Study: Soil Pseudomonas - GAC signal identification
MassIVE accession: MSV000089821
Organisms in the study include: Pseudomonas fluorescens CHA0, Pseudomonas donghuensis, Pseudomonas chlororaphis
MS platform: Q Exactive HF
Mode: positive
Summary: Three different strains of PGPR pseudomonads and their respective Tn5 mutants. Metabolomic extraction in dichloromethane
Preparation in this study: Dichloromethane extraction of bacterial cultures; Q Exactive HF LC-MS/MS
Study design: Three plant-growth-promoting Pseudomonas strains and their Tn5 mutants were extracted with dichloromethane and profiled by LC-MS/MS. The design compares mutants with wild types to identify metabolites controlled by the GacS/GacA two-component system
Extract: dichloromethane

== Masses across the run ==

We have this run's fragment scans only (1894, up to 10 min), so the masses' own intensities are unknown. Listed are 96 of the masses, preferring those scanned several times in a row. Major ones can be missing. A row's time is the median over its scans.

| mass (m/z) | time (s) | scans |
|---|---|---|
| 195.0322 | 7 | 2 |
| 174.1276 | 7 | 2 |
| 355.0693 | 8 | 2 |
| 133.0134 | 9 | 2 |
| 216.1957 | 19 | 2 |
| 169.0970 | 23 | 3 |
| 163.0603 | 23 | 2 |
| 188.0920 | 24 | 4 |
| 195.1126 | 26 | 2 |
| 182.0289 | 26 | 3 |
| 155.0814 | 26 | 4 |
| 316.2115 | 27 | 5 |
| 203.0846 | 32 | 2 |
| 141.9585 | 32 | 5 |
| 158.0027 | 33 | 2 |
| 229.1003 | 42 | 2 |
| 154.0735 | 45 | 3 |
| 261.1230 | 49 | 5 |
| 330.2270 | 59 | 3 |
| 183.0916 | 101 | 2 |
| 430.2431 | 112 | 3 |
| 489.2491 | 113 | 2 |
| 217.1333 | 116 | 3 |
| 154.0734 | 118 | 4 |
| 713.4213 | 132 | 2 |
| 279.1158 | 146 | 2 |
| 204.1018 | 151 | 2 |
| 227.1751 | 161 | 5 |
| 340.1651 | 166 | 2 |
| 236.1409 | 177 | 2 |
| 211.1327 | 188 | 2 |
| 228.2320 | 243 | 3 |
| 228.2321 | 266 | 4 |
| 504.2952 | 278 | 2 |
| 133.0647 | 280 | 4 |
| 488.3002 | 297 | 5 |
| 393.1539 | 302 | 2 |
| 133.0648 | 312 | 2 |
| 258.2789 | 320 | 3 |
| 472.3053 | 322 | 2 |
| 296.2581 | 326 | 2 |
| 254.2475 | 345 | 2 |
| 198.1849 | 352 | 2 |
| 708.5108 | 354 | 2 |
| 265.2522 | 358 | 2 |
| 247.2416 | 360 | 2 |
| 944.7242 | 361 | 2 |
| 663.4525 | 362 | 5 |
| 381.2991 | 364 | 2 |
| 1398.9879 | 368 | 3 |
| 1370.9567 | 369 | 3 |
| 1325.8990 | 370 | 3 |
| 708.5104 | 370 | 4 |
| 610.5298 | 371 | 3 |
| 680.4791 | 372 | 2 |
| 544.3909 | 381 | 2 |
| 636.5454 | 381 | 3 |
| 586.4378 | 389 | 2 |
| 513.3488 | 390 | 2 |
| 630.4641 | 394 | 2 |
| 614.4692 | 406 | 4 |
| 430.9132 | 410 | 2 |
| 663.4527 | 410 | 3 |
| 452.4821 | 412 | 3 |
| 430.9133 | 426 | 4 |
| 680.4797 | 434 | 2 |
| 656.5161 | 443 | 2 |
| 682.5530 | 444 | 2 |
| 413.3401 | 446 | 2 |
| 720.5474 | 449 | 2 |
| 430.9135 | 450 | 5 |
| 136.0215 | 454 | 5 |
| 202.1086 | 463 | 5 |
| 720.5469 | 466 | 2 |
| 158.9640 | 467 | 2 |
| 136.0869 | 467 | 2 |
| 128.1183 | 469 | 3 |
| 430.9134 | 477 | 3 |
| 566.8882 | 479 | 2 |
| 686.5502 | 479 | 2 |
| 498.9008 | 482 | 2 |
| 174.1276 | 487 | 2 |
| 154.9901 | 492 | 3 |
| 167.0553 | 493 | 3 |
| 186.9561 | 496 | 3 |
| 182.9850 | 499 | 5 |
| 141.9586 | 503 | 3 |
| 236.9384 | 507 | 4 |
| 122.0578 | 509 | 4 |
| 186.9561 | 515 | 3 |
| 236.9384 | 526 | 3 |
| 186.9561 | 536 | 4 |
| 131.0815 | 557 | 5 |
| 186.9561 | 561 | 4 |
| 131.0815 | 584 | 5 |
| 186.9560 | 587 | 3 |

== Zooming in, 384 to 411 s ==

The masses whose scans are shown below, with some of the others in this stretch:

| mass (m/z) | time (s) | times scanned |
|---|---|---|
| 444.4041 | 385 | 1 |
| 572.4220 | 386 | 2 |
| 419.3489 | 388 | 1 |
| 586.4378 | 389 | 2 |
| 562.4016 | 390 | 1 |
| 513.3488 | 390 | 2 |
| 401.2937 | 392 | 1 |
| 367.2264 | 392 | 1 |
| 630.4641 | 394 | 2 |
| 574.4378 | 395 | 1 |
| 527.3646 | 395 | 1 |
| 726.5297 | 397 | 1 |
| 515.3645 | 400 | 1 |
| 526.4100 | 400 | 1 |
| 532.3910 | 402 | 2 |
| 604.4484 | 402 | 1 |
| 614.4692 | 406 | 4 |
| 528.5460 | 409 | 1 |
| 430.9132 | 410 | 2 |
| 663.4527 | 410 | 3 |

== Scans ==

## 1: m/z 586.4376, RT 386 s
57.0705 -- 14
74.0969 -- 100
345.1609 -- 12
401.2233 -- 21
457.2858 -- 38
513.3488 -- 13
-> Small ions: 74.0969 C4H12N+. Formula candidates: C36H61NO3P+ 0.16.

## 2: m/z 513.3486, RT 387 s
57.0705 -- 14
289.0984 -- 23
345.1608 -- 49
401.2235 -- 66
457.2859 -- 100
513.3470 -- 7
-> Tentative composition C32H50O3P+. (p = 0.67).
Peak formulas, by exact mass:
57.0705 C4H9+
289.0984 C16H18O3P+
345.1608 C20H26O3P+
401.2235 C24H34O3P+
457.2859 C28H42O3P+
513.3470 C32H50O3P+ (precursor)
Possible structures for C32H49O3P [M+H]+ (probability):
CC(C)COp1oc2c(C(C)(C)C)cc(C(C)(C)C)cc2c2cc(C(C)(C)C)cc(C(C)(C)C)c2o1 0.06
CCCCOp1oc2c(C(C)(C)C)cc(C(C)(C)C)cc2c2cc(C(C)(C)C)cc(C(C)(C)C)c2o1 (in silico) 0.05
something else 0.89

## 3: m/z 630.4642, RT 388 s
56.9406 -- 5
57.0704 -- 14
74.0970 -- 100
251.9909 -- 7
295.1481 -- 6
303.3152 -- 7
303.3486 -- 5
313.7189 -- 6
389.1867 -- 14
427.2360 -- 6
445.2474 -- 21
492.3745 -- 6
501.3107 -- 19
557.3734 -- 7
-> Small ions: 74.0970 C4H12N+, 57.0704 C4H9+.

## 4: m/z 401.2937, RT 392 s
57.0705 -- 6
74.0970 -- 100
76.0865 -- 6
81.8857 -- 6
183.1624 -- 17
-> Small ions: 76.0865 C2H10N3+, 74.0970 C4H12N+.

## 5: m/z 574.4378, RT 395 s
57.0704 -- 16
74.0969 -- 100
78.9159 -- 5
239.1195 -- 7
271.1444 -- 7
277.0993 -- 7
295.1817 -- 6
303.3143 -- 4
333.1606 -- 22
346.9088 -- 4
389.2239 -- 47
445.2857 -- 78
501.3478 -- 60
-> Small ions: 74.0969 C4H12N+, 57.0704 C4H9+.

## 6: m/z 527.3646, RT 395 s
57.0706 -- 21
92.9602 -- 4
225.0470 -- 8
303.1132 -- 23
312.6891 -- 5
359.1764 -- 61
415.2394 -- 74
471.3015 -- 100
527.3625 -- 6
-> Tentative composition C33H52O3P+. (p = 0.66).
Peak formulas, by exact mass:
57.0706 C4H9+
415.2394 C25H36O3P+
471.3015 C29H44O3P+
527.3625 C33H52O3P+ (precursor)
Possible structures for C33H51O3P [M+H]+ (probability):
CCCCC(CC)COp1oc2c(C)cc(C(C)(C)C)cc2c2cc(C(C)(C)C)cc(C(C)(C)C)c2o1 0.04
CCCCOP1Oc2c(cc(C(C)(C)C)cc2C(C)(C)C)Cc2cc(C(C)(C)C)cc(C(C)(C)C)c2O1 (in silico) 0.03
CC(C)(C)c1cc2c(c(C(C)(C)C)c1)OP(=O)(Oc1c(C(C)(C)C)cc(C(C)(C)C)cc1C(C)(C)C)C2 0.03
CC(C)(C)OP1Oc2c(cc(C(C)(C)C)cc2C(C)(C)C)Cc2cc(C(C)(C)C)cc(C(C)(C)C)c2O1 0.03
something else 0.87

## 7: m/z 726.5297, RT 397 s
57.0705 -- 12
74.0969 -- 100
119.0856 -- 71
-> Formula candidates: C44H72NO7+ 0.78. The first would be C44H71NO7 as [M+H]+. Under C44H72NO7+: assigned product ions: 119.0856 C9H11+, 74.0969 C4H12N+, 57.0705 C4H9+.

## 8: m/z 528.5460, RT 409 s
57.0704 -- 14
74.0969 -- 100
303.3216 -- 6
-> [2M+NH4]+ of C16H33NO; a weak lead is Palmitamide, CCCCCCCCCCCCCCCC(N)=O or something close to it. This ion alone may not settle the call. (p = 0.50).
Peak formulas, by exact mass:
57.0704 C4H9+
74.0969 C4H12N+

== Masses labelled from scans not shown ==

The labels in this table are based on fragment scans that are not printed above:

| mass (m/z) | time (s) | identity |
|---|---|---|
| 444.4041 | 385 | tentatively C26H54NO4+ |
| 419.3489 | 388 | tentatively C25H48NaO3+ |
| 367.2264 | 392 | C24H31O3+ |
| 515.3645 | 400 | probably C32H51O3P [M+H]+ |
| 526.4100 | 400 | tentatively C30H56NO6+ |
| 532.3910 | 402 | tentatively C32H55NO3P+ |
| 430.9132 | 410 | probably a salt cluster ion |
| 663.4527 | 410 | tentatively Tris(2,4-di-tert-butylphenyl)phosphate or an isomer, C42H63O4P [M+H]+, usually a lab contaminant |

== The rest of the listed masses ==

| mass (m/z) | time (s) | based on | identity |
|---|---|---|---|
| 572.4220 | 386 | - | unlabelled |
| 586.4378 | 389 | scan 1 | unlabelled |
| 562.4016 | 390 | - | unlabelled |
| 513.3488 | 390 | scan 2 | tentatively C32H50O3P+ |
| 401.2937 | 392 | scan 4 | unlabelled |
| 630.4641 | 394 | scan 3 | unlabelled |
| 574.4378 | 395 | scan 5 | unlabelled |
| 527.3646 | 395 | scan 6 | tentatively C33H52O3P+ |
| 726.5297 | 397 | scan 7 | unlabelled |
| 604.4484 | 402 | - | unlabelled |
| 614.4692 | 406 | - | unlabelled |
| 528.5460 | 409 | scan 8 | tentatively Palmitamide or an isomer, C16H33NO [2M+NH4]+, usually a lab contaminant |